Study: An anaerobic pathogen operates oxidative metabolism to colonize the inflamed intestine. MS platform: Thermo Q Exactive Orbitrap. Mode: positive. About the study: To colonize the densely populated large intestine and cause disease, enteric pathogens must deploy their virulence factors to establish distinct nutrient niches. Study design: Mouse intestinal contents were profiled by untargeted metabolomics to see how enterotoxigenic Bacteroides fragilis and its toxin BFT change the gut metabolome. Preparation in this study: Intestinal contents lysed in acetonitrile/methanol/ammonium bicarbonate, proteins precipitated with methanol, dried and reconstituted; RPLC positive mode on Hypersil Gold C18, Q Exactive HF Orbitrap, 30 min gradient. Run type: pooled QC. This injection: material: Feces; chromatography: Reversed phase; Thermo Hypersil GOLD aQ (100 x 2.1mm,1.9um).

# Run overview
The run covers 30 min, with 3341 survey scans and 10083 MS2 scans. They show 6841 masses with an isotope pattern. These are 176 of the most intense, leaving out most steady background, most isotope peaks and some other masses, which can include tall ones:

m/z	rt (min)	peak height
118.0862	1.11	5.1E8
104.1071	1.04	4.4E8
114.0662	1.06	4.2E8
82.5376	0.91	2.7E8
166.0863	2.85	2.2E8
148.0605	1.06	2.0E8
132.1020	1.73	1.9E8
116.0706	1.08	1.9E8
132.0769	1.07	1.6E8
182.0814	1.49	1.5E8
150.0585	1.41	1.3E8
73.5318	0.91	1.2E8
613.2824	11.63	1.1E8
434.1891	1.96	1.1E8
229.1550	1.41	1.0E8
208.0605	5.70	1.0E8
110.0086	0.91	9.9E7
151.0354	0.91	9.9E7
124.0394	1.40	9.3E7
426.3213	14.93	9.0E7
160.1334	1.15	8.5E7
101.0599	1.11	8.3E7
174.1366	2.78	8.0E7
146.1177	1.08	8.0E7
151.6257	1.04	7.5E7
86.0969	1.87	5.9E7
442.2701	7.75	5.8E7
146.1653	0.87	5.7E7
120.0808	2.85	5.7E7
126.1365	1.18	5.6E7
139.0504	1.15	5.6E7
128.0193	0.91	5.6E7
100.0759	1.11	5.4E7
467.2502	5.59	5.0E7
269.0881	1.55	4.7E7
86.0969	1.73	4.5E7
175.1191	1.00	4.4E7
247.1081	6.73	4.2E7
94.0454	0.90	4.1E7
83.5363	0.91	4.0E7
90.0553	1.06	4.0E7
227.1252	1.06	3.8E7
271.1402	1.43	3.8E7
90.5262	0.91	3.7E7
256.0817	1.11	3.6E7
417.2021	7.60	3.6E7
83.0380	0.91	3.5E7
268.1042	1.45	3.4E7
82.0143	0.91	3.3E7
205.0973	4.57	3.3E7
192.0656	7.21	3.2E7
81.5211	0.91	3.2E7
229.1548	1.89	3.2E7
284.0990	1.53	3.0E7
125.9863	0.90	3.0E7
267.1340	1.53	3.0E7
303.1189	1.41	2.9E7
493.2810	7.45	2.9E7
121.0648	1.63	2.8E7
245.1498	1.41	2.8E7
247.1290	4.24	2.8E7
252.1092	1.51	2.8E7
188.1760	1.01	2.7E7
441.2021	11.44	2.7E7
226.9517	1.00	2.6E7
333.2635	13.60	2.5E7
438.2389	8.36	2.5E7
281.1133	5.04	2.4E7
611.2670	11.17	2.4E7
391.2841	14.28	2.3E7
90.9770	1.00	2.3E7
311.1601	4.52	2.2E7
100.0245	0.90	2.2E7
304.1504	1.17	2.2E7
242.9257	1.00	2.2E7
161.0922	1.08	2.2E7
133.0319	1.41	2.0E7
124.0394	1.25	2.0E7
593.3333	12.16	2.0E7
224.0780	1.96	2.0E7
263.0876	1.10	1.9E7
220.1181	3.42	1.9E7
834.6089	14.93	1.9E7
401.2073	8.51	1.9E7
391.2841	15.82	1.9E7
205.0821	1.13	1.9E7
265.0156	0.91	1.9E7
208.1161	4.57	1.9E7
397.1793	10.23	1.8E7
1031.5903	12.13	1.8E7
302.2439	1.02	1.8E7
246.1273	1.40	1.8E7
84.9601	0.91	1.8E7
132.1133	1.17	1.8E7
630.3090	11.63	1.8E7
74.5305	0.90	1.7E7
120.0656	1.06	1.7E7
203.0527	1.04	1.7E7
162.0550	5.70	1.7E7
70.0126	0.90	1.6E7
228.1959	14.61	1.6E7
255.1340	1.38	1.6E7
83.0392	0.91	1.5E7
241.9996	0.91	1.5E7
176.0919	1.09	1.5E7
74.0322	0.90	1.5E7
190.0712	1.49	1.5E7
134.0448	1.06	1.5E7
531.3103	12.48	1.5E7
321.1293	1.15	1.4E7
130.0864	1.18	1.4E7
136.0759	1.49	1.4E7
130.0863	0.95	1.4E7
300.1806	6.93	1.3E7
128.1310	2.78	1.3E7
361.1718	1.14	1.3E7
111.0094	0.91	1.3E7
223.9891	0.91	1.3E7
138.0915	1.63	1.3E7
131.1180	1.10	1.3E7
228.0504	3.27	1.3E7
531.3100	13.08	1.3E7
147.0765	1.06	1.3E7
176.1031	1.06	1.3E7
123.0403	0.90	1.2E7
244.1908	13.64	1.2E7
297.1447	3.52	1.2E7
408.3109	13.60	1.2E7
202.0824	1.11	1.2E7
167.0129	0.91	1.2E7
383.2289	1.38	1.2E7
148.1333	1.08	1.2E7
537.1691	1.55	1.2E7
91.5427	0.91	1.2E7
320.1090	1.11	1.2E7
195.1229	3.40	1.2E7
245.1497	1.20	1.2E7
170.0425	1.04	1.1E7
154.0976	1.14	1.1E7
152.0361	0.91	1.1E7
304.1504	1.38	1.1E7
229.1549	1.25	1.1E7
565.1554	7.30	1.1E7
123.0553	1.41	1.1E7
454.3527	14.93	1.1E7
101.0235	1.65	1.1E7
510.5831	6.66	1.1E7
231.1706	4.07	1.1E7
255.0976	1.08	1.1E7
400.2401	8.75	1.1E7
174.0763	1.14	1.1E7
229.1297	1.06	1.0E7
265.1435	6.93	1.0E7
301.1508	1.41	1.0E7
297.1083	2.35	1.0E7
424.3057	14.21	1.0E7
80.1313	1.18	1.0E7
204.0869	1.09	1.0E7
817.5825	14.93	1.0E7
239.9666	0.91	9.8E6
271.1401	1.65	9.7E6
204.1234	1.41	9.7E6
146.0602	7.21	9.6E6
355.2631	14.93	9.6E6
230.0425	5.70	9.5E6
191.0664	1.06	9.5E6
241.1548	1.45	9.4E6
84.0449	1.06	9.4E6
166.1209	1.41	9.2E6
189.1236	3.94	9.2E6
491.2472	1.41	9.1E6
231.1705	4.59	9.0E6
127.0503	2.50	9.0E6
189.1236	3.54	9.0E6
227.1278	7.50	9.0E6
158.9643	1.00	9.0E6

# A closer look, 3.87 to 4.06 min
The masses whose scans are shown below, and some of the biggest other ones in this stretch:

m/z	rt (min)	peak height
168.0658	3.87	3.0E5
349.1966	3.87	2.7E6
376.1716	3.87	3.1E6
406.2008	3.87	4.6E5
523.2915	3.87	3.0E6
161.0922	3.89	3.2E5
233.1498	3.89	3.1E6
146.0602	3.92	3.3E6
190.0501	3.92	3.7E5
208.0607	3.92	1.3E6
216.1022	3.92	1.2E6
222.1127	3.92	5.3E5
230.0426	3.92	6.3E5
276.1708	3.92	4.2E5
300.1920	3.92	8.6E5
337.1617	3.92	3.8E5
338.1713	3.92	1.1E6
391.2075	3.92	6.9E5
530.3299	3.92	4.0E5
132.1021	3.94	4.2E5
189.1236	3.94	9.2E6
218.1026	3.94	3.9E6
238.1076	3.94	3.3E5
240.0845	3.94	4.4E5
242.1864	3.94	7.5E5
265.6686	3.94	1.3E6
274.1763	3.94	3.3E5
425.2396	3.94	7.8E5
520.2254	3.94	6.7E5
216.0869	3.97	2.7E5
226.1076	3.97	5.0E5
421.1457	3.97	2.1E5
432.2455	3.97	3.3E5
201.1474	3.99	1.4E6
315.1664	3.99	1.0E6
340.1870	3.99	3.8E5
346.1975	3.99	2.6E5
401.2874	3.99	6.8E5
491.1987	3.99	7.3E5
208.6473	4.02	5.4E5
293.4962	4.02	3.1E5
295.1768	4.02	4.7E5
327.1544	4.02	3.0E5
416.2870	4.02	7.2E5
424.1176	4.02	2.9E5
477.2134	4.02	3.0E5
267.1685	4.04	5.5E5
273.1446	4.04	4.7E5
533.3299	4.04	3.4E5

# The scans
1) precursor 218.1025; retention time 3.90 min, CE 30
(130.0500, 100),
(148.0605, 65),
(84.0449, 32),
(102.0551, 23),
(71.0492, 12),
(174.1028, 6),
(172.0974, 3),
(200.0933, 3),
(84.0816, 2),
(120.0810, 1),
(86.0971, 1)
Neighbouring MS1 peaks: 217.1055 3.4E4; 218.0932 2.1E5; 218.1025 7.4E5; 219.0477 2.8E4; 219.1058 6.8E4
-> The ion is C9H16NO5+. (p = 1.00). Likely class: Carboxylic acids and derivatives.
Annotated peaks: 71.0492 C4H7O+; 84.0449 C4H6NO+; 102.0551 C4H8NO2+; 130.0500 C5H8NO3+ (C4H8O2 lost); 148.0605 C5H10NO4+ (C4H6O lost)

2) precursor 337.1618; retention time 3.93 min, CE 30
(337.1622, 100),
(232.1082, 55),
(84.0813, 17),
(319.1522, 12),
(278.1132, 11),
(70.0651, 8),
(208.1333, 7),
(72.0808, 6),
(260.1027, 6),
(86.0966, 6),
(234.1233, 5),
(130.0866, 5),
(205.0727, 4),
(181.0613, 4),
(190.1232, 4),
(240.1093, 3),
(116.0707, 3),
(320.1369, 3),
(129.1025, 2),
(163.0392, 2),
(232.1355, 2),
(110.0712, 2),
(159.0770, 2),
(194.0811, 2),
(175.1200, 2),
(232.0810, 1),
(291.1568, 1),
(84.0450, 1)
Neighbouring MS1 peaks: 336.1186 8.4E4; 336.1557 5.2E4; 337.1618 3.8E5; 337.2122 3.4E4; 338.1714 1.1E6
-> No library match. Formula: undetermined. Losses from the precursor: H2O to 319.1522. Fragments with one fitting formula: 130.0866 C6H12NO2+, 116.0707 C5H10NO2+, 86.0966 C5H12N+, 84.0813 C5H10N+, 72.0808 C4H10N+, 70.0651 C4H8N+. Commonly read as 84.0813 (lysine or pipecolate immonium), though other structures fit.

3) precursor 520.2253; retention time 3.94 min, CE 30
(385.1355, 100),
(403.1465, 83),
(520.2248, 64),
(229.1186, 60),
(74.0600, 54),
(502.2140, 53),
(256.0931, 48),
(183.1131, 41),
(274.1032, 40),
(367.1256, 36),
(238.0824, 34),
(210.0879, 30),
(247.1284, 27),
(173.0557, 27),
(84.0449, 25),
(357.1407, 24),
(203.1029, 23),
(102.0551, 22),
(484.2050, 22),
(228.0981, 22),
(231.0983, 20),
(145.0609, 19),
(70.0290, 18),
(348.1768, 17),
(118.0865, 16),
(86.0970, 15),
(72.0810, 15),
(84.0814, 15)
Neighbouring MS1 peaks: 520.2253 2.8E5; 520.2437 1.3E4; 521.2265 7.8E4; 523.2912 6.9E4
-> C20H34N5O11+; most likely C20H33N5O11 as [M+H]+. No structure assigned. (p = 1.00). Likely class: Polypeptides.
Ranked candidates for C20H33N5O11 [M+H]+: CC(C)C(NC(=O)C(CCC(=O)O)NC(=O)C(NC(=O)CNC(=O)C(N)CC(=O)O)C(C)O)C(=O)O (in silico): 18%; not listed: 82%
Annotated peaks: 70.0290 C3H4NO+; 72.0810 C4H10N+; 74.0600 C3H8NO+; 84.0449 C4H6NO+; 84.0814 C5H10N+; 86.0970 C5H12N+; 102.0551 C4H8NO2+; 118.0865 C5H12NO2+; 145.0609 C5H9N2O3+; 173.0557 C6H9N2O4+; 183.1131 C9H15N2O2+; 203.1029 C8H15N2O4+; 210.0879 C9H12N3O3+; 228.0981 C9H14N3O4+; 229.1186 C10H17N2O4+; 231.0983 C9H15N2O5+; 238.0824 C10H12N3O4+; 247.1284 C10H19N2O5+; 256.0931 C10H14N3O5+; 274.1032 C10H16N3O6+; 348.1768 C14H26N3O7+; 367.1256 C17H21NO8+•; 385.1355 C15H21N4O8+; 403.1465 C15H23N4O9+; 484.2050 C20H30N5O9+ (2 H2O lost); 502.2140 C20H32N5O10+ (H2O lost); 520.2248 precursor

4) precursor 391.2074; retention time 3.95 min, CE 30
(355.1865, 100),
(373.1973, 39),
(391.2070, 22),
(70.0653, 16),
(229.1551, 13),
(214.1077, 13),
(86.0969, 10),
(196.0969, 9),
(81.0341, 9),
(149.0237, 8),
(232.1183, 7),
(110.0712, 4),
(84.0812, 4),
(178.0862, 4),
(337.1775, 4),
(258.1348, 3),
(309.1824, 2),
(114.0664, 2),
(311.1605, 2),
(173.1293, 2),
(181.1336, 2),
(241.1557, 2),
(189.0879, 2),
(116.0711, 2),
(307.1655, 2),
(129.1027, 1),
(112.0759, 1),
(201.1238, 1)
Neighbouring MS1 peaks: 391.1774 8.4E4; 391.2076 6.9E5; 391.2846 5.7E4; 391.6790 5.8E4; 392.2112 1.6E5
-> C17H31N2O8+; most likely C17H30N2O8 as [M+H]+. No structure assigned. (p = 0.98). Likely class: Carboxylic acids and derivatives.
Ranked candidates for C17H30N2O8 [M+H]+: CC(C)CC(NC(=O)C1CCCN1CC(=O)C(O)C(O)C(O)CO)C(=O)O (in silico): 6%; CCC(C)C(NC(=O)C1CCCN1CC(=O)C(O)C(O)C(O)CO)C(=O)O (in silico): 5%; not listed: 89%
Annotated peaks: 70.0653 C4H8N+; 81.0341 C5H5O+; 84.0812 C5H10N+; 86.0969 C5H12N+; 149.0237 C8H5O3+; 178.0862 C10H12NO2+; 196.0969 C10H14NO3+; 214.1077 C10H16NO4+; 229.1551 C11H21N2O3+; 232.1183 C10H18NO5+; 355.1865 C17H27N2O6+ (2 H2O lost); 373.1973 C17H29N2O7+ (H2O lost); 391.2070 precursor

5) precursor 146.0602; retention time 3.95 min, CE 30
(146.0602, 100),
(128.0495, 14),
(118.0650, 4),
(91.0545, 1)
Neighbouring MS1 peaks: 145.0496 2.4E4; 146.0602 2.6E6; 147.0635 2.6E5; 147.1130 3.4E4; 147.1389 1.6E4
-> The ion is C9H8NO+. (p = 1.00).
Annotated peaks: 91.0545 C7H7+ (C2HNO lost); 118.0650 C8H8N+ (CO lost); 128.0495 C9H6N+ (H2O lost); 146.0602 precursor

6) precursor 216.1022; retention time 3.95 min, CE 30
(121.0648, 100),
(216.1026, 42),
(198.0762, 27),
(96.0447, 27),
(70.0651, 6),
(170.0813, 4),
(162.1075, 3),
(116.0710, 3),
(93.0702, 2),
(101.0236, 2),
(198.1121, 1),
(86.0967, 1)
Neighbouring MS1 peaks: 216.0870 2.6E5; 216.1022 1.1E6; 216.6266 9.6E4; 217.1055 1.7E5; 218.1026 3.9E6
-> C13H14NO2+; most likely C13H13NO2 as [M+H]+. No structure assigned. (p = 0.77).
Ranked candidates for C13H14NO2 [M]+: Oc1ccc(CC[n+]2cccc(O)c2)cc1 (in silico): 19%; not listed: 81%
Annotated peaks: 70.0651 C4H8N+; 96.0447 C5H6NO+; 121.0648 C8H9O+ (C5H5NO lost); 216.1026 precursor

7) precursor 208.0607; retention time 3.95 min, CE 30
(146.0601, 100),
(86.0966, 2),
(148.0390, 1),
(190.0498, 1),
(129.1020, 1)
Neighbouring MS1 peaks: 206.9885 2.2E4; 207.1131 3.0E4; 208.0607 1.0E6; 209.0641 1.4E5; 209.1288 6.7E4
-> The ion is C10H10NO4+. (p = 0.98).
Annotated peaks: 146.0601 C9H8NO+ (CH2O3 lost)

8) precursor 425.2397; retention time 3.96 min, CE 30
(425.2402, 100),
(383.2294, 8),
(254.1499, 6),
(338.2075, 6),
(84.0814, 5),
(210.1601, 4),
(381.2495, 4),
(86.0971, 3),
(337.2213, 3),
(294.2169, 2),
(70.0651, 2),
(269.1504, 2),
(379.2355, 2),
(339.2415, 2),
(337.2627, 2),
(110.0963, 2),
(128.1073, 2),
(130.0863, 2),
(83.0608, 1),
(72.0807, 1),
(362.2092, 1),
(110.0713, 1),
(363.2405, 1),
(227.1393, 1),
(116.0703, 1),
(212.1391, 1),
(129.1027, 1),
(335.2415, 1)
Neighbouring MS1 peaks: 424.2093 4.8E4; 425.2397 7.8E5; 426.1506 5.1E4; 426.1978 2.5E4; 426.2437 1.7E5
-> C20H33N4O6+; most likely C20H32N4O6 as [M+H]+. No structure assigned. (p = 0.84). Likely class: Carboxylic acids and derivatives.
Annotated peaks: 70.0651 C4H8N+; 72.0807 C4H10N+; 83.0608 C4H7N2+; 84.0814 C5H10N+; 86.0971 C5H12N+; 110.0713 C5H8N3+; 110.0963 C7H12N+; 116.0703 C5H10NO2+; 128.1073 C7H14NO+; 129.1027 C6H13N2O+; 130.0863 C6H12NO2+; 210.1601 C11H20N3O+; 212.1391 C10H18N3O2+; 227.1393 C11H19N2O3+; 254.1499 C12H20N3O3+; 269.1504 C13H21N2O4+; 338.2075 C17H28N3O4+ (C3H5NO2 lost); 339.2415 C19H33NO4+•; 363.2405 C19H31N4O3+ (CH2O3 lost); 379.2355 C19H31N4O4+ (CH2O2 lost); 381.2495 C19H33N4O4+ (CO2 lost); 383.2294 C18H31N4O5+ (C2H2O lost); 425.2402 precursor

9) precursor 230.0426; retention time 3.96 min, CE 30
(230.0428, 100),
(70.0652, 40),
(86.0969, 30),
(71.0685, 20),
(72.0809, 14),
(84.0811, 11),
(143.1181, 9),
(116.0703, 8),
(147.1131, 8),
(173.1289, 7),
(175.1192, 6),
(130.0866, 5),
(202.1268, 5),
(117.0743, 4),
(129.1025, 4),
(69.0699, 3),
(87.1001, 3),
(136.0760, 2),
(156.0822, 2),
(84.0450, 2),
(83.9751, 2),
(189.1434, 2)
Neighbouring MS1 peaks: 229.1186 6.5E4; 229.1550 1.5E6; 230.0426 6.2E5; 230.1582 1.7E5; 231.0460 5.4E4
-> The ion is C10H9NNaO4+. This ion alone may not settle the call.

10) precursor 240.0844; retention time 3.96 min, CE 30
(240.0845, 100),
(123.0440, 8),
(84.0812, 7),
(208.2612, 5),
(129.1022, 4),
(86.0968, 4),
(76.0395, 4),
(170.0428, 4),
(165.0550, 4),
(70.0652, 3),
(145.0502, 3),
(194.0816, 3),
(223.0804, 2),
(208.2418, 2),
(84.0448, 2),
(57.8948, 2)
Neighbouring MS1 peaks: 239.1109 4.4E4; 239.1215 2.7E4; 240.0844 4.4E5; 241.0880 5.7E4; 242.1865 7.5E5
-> [M+Na]+ of C9H15NO5; probably 2-(butanoylamino)pentanedioic acid, CCCC(=O)NC(CCC(=O)O)C(=O)O or a near isomer. (p = 0.74). Likely class: Carboxylic acids and derivatives.
Ranked candidates for C9H15NO5 [M+Na]+: 2-(butanoylamino)pentanedioic acid, CCCC(=O)NC(CCC(=O)O)C(=O)O: 32%; not listed: 68%
Annotated peaks: 70.0652 C4H8N+; 76.0395 C2H6NO2+; 84.0448 C4H6NO+; 84.0812 C5H10N+; 86.0968 C5H12N+; 123.0440 C7H7O2+; 145.0502 C6H9O4+ (C3H6NNaO lost); 165.0550 C9H9O3+; 170.0428 C5H9NNaO4+ (C4H6O lost); 240.0845 precursor

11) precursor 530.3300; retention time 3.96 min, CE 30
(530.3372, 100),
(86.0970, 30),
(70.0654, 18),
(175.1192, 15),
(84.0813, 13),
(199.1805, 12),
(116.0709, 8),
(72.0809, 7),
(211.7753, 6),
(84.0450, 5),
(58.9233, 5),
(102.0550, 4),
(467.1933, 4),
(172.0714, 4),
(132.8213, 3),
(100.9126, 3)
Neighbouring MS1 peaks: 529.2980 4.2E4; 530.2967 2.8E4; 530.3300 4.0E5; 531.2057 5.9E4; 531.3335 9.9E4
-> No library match. Formula: undetermined. Fragments with one fitting formula: 172.0714 C6H10N3O3+, 116.0709 C5H10NO2+, 102.0550 C4H8NO2+, 86.0970 C5H12N+, 84.0813 C5H10N+, 72.0809 C4H10N+, 70.0654 C4H8N+. Commonly read as 86.0970 (leucine or isoleucine immonium), 84.0813 (lysine or pipecolate immonium), 70.0654 (proline immonium), though other structures fit.

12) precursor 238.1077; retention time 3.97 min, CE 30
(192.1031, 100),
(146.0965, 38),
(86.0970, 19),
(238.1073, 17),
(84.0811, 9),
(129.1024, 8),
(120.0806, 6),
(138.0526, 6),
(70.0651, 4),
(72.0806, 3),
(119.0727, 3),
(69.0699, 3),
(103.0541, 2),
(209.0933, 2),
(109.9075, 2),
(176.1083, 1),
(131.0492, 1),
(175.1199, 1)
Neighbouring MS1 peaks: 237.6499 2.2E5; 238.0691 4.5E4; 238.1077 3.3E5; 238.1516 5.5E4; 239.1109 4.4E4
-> C12H16NO4+; most likely C12H15NO4 as [M+H]+. No structure assigned. (p = 0.96). Likely class: Carboxylic acids and derivatives.
Annotated peaks: 70.0651 C4H8N+; 84.0811 C5H10N+; 86.0970 C5H12N+; 120.0806 C8H10N+; 146.0965 C10H12N+ (C2H4O4 lost); 192.1031 C11H14NO2+ (CH2O2 lost); 238.1073 precursor

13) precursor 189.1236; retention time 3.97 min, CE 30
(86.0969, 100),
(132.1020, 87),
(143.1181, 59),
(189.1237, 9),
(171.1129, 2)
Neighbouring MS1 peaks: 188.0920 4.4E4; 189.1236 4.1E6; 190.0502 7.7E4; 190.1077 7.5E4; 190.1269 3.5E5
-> C8H17N2O3+; most likely C8H16N2O3 as [M+H]+. No structure assigned. (p = 0.98). Likely class: Carboxylic acids and derivatives.
Ranked candidates for C8H16N2O3 [M+H]+: Gly-Ile, CCC(C)C(NC(=O)CN)C(=O)O: 16%; Gly-Leu, CC(C)CC(NC(=O)CN)C(=O)O: 12%; not listed: 72%
Annotated peaks: 86.0969 C5H12N+; 132.1020 C6H14NO2+ (C2H3NO lost); 143.1181 C7H15N2O+ (CH2O2 lost); 189.1237 precursor

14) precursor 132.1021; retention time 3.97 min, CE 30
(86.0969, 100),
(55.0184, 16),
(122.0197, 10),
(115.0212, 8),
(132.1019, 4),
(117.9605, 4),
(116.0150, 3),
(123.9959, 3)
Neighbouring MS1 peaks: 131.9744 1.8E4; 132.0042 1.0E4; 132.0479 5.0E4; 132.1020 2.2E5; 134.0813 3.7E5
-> C6H14NO2+; most likely C6H13NO2 as [M+H]+. No structure assigned. (p = 0.96). Likely class: Carboxylic acids and derivatives.
Ranked candidates for C6H13NO2 [M+H]+: Leucine, CC(C)CC(N)C(=O)O: 26%; not listed: 74%
Annotated peaks: 55.0184 C3H3O+; 86.0969 C5H12N+ (CH2O2 lost); 132.1019 precursor

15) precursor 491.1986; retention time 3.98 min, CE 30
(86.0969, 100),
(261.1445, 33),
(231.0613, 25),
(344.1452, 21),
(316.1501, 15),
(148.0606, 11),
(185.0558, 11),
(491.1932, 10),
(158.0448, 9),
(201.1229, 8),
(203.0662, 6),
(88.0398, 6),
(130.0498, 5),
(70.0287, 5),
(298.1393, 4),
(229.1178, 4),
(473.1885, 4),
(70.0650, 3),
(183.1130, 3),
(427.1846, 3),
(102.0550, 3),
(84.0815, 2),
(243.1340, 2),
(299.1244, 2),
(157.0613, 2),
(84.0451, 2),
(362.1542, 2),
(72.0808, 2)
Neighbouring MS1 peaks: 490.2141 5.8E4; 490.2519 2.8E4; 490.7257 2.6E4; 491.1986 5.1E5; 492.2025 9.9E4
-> C19H31N4O11+; most likely C19H30N4O11 as [M+H]+. No structure assigned. (p = 0.82).
Ranked candidates for C19H30N4O11 [M+H]+: CC(C)CC(NC(=O)C(CC(=O)O)NC(=O)C(N)CC(=O)O)C(=O)NC(CCC(=O)O)C(=O)O (in silico): 7%; Asp-Leu-Glu-Asp, CC(C)CC(NC(=O)C(N)CC(=O)O)C(=O)NC(CCC(=O)O)C(=O)NC(CC(=O)O)C(=O)O: 3%; not listed: 90%
Annotated peaks: 70.0287 C3H4NO+; 86.0969 C5H12N+; 88.0398 C3H6NO2+; 130.0498 C5H8NO3+; 148.0606 C5H10NO4+; 158.0448 C6H8NO4+; 185.0558 C7H9N2O4+; 201.1229 C9H17N2O3+; 203.0662 C7H11N2O5+; 229.1178 C10H17N2O4+; 231.0613 C8H11N2O6+; 261.1445 C11H21N2O5+; 298.1393 C13H20N3O5+; 316.1501 C13H22N3O6+; 344.1452 C14H22N3O7+; 473.1885 C19H29N4O10+ (H2O lost); 491.1932 precursor

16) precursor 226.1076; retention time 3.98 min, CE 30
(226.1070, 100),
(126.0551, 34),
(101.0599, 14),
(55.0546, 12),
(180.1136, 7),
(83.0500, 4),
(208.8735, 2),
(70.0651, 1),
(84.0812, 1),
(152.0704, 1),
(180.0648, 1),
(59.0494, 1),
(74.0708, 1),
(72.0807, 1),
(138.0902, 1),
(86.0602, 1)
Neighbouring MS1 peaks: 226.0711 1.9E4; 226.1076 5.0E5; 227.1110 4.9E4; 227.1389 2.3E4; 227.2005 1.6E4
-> C11H16NO4+; most likely C11H15NO4 as [M+H]+. No structure assigned. (p = 0.92).
Ranked candidates for C11H15NO4 [M+H]+: 5-(3-hydroxy-2-methyl-4-oxo-1-pyridinyl)pentanoic acid, Cc1c(O)c(=O)ccn1CCCCC(=O)O: 17%; Cc1cc(O)cc(=O)n1CCCCC(=O)O (in silico): 6%; not listed: 77%
Annotated peaks: 55.0546 C4H7+; 83.0500 C5H7O+; 101.0599 C5H9O2+; 126.0551 C6H8NO2+; 226.1070 precursor

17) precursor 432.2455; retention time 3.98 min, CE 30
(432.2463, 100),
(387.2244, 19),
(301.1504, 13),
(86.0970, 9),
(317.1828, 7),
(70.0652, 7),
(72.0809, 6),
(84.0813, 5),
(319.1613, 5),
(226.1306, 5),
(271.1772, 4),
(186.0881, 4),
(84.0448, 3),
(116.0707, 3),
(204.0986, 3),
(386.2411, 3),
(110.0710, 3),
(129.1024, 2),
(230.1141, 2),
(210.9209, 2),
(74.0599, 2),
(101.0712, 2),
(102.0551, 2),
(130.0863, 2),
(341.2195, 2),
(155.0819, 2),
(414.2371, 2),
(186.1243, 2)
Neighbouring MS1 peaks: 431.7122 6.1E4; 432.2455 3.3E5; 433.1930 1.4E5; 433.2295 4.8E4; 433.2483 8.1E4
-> Best ion formula, uncertain: C18H34N5O7+. (p = 0.77).
Annotated peaks: 70.0652 C4H8N+; 72.0809 C4H10N+; 74.0599 C3H8NO+; 84.0448 C4H6NO+; 84.0813 C5H10N+; 86.0970 C5H12N+; 101.0712 C4H9N2O+; 102.0551 C4H8NO2+; 110.0710 C5H8N3+; 116.0707 C5H10NO2+; 129.1024 C6H13N2O+; 130.0863 C6H12NO2+; 155.0819 C7H11N2O2+; 186.0881 C7H12N3O3+; 186.1243 C8H16N3O2+; 204.0986 C7H14N3O4+; 226.1306 C9H16N5O2+; 230.1141 C9H16N3O4+; 271.1772 C12H23N4O3+; 301.1504 C12H21N4O5+; 317.1828 C13H25N4O5+; 319.1613 C12H23N4O6+; 341.2195 C16H29N4O4+ (C2H5NO3 lost); 386.2411 C17H32N5O5+ (CH2O2 lost); 387.2244 C17H31N4O6+ (CH3NO lost); 432.2463 precursor

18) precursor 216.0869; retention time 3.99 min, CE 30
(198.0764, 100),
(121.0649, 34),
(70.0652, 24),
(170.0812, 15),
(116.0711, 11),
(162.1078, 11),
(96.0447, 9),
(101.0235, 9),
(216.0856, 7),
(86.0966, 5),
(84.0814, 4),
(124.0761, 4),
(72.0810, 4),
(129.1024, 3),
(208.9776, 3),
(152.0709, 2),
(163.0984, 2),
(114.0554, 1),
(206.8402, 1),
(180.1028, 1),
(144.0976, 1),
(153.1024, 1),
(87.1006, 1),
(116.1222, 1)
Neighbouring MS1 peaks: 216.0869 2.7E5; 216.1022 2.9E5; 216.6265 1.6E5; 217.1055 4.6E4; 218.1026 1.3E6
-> [M+H]+ of C9H13NO5, probably Succinyl-L-proline, O=C(O)CCC(=O)N1CCCC1C(=O)O. (p = 0.76) Likely class: Carboxylic acids and derivatives. The spectrum may be mixed.
Ranked candidates for C9H13NO5 [M+H]+: Succinyl-L-proline, O=C(O)CCC(=O)N1CCCC1C(=O)O: 76%; not listed: 24%
Annotated peaks: 70.0652 C4H8N+ pyrrolinium (proline/pyrrolidine immonium); 84.0814 C5H10N+; 86.0966 C5H12N+; 96.0447 C5H6NO+; 101.0235 C4H5O3+; 116.0711 C5H10NO2+; 121.0649 C8H9O+ (CH5NO4 lost); 170.0812 C8H12NO3+ (CH2O2 lost); 198.0764 C9H12NO4+ (H2O lost); 216.0856 precursor

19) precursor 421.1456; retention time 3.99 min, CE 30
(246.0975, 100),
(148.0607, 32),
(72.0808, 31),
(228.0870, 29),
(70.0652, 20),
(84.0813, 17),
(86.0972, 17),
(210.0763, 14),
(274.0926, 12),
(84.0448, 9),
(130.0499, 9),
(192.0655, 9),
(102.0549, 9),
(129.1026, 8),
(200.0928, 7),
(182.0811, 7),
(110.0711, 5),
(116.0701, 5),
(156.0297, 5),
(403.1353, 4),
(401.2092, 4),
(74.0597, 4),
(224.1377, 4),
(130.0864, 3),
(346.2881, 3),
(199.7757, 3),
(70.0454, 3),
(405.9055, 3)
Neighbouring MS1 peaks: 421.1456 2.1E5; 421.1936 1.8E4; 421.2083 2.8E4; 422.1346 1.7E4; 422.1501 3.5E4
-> Best ion formula, uncertain: C16H25N2O11+. (p = 0.82). Likely class: Carboxylic acids and derivatives.
Annotated peaks: 70.0652 C4H8N+; 72.0808 C4H10N+; 84.0448 C4H6NO+; 84.0813 C5H10N+; 86.0972 C5H12N+; 102.0549 C4H8NO2+; 116.0701 C5H10NO2+; 129.1026 C6H13N2O+; 130.0499 C5H8NO3+; 148.0607 C5H10NO4+; 156.0297 C6H6NO4+; 182.0811 C9H12NO3+; 192.0655 C10H10NO3+; 200.0928 C9H14NO4+; 210.0763 C10H12NO4+; 228.0870 C10H14NO5+; 246.0975 C10H16NO6+; 274.0926 C11H16NO7+

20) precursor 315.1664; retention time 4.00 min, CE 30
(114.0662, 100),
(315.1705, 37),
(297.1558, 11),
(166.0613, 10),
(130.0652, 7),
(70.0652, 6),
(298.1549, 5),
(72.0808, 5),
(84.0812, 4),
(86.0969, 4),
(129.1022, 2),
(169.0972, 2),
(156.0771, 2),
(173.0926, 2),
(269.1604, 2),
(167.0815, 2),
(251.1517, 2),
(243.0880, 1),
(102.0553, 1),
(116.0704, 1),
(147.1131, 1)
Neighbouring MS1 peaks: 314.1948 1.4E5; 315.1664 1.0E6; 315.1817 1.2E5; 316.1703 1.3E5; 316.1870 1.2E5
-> C13H23N4O5+; most likely C13H22N4O5 as [M+H]+. No structure assigned. This scan alone may not settle the call. (p = 0.80).
Annotated peaks: 70.0652 C4H8N+; 72.0808 C4H10N+; 114.0662 C4H8N3O+; 130.0652 C9H8N+; 166.0613 C7H8N3O2+; 297.1558 C13H21N4O4+ (H2O lost)

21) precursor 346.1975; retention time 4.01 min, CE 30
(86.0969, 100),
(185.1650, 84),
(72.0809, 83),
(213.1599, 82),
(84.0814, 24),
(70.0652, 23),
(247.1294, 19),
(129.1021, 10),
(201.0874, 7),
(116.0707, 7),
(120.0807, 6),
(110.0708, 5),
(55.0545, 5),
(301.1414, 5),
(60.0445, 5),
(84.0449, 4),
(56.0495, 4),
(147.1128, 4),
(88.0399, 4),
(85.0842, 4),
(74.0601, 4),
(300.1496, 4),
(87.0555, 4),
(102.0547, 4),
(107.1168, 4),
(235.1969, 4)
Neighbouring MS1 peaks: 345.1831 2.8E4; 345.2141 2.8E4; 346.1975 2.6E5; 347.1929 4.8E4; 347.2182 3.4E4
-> C15H28N3O6+; most likely C15H27N3O6 as [M+H]+. No structure assigned. (p = 0.96). Likely class: Polypeptides.
Ranked candidates for C15H27N3O6 [M+H]+: Val-Leu-Asp, CC(C)CC(NC(=O)C(N)C(C)C)C(=O)NC(CC(=O)O)C(=O)O: 11%; Val-Ile-Asp, CCC(C)C(NC(=O)C(N)C(C)C)C(=O)NC(CC(=O)O)C(=O)O: 5%; Leu-Val-Asp, CC(C)CC(N)C(=O)NC(C(=O)NC(CC(=O)O)C(=O)O)C(C)C: 3%; not listed: 81%
Annotated peaks: 55.0545 C4H7+; 56.0495 C3H6N+; 60.0445 C2H6NO+; 70.0652 C4H8N+; 72.0809 C4H10N+; 84.0449 C4H6NO+; 84.0814 C5H10N+; 86.0969 C5H12N+; 110.0708 C5H8N3+; 116.0707 C5H10NO2+; 120.0807 C8H10N+; 129.1021 C6H13N2O+; 147.1128 C6H15N2O2+; 185.1650 C10H21N2O+; 201.0874 C8H13N2O4+; 213.1599 C11H21N2O2+; 247.1294 C10H19N2O5+ (C5H9NO lost)

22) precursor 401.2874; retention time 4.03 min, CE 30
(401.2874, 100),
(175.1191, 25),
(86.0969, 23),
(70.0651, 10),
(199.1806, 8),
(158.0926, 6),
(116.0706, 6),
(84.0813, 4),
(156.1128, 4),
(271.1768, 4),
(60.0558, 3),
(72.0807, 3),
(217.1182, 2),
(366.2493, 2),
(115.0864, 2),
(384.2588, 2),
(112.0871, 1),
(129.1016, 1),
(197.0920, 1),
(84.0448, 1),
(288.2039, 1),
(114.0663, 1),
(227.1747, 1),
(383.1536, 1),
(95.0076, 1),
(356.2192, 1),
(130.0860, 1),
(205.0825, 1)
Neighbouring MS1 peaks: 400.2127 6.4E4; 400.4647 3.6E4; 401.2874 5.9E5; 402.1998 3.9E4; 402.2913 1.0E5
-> isoleucylleucylarginine, CCC(C)C(N)C(=O)NC(CC(C)C)C(=O)NC(CCCN=C(N)N)C(=O)O or a close isomer (C18H36N6O4, [M+H]+). (p = 0.96). Likely class: Polypeptides.
Annotated peaks: 70.0651 C4H8N+; 72.0807 C4H10N+; 84.0448 C4H6NO+; 84.0813 C5H10N+; 86.0969 C5H12N+; 112.0871 C5H10N3+; 115.0864 C5H11N2O+; 116.0706 C5H10NO2+; 129.1016 C6H13N2O+; 156.1128 C7H14N3O+; 158.0926 C6H12N3O2+; 175.1191 C6H15N4O2+; 197.0920 C9H13N2O3+; 199.1806 C11H23N2O+; 217.1182 C9H17N2O4+; 271.1768 C12H23N4O3+; 288.2039 C12H26N5O3+; 366.2493 C18H32N5O3+ (H2O + NH3 lost); 401.2874 precursor

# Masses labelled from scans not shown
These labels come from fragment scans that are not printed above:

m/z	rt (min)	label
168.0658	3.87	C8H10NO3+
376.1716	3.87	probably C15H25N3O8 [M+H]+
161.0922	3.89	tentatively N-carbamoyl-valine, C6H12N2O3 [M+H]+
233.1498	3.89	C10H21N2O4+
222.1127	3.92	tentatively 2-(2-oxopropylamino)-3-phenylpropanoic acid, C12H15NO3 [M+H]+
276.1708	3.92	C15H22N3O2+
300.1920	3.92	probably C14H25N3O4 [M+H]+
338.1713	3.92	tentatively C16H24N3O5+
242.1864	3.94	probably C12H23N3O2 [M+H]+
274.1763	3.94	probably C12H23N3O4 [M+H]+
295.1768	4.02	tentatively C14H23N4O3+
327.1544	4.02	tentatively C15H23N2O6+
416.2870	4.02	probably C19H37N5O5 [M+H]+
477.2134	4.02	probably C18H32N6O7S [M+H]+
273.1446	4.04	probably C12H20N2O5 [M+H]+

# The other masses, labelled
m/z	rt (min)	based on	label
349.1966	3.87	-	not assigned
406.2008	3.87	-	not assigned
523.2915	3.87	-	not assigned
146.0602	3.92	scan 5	C9H8NO+
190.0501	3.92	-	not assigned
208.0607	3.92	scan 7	C10H10NO4+
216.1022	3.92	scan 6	probably C13H13NO2 [M+H]+
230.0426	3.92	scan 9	probably C10H9NNaO4+
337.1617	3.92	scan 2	not assigned
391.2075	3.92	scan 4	probably C17H30N2O8 [M+H]+
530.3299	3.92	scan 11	not assigned
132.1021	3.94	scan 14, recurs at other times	probably C6H13NO2 [M+H]+ (perhaps background, or a peak's tail)
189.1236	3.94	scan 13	probably C8H16N2O3 [M+H]+
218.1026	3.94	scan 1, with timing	probably [M+H]+ of the molecule that gives 240.0845 (likely 2-(butanoylamino)pentanedioic acid or an isomer)
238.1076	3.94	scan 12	probably C12H15NO4 [M+H]+
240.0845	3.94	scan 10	likely 2-(butanoylamino)pentanedioic acid or an isomer, C9H15NO5 [M+Na]+
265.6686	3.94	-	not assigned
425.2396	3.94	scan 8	probably C20H32N4O6 [M+H]+
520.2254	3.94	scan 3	probably C20H33N5O11 [M+H]+
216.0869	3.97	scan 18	likely Succinyl-L-proline, C9H13NO5 [M+H]+ (the spectrum may be mixed)
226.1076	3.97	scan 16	probably C11H15NO4 [M+H]+
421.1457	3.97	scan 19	tentatively C16H25N2O11+
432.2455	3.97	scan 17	tentatively C18H34N5O7+
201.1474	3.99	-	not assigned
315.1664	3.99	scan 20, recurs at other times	probably C13H22N4O5 [M+H]+ (perhaps background, or a peak's tail)
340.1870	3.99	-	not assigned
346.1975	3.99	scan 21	probably C15H27N3O6 [M+H]+
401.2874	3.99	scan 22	isoleucylleucylarginine or an isomer, C18H36N6O4 [M+H]+
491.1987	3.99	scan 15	probably C19H30N4O11 [M+H]+
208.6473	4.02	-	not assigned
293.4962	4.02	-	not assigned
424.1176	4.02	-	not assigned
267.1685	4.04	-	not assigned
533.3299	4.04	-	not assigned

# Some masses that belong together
- At 3.94 min, 2 masses probably come from one molecule, likely 2-(butanoylamino)pentanedioic acid or an isomer (C9H15NO5): 240.0845 [M+Na]+ and 218.1026 [M+H]+.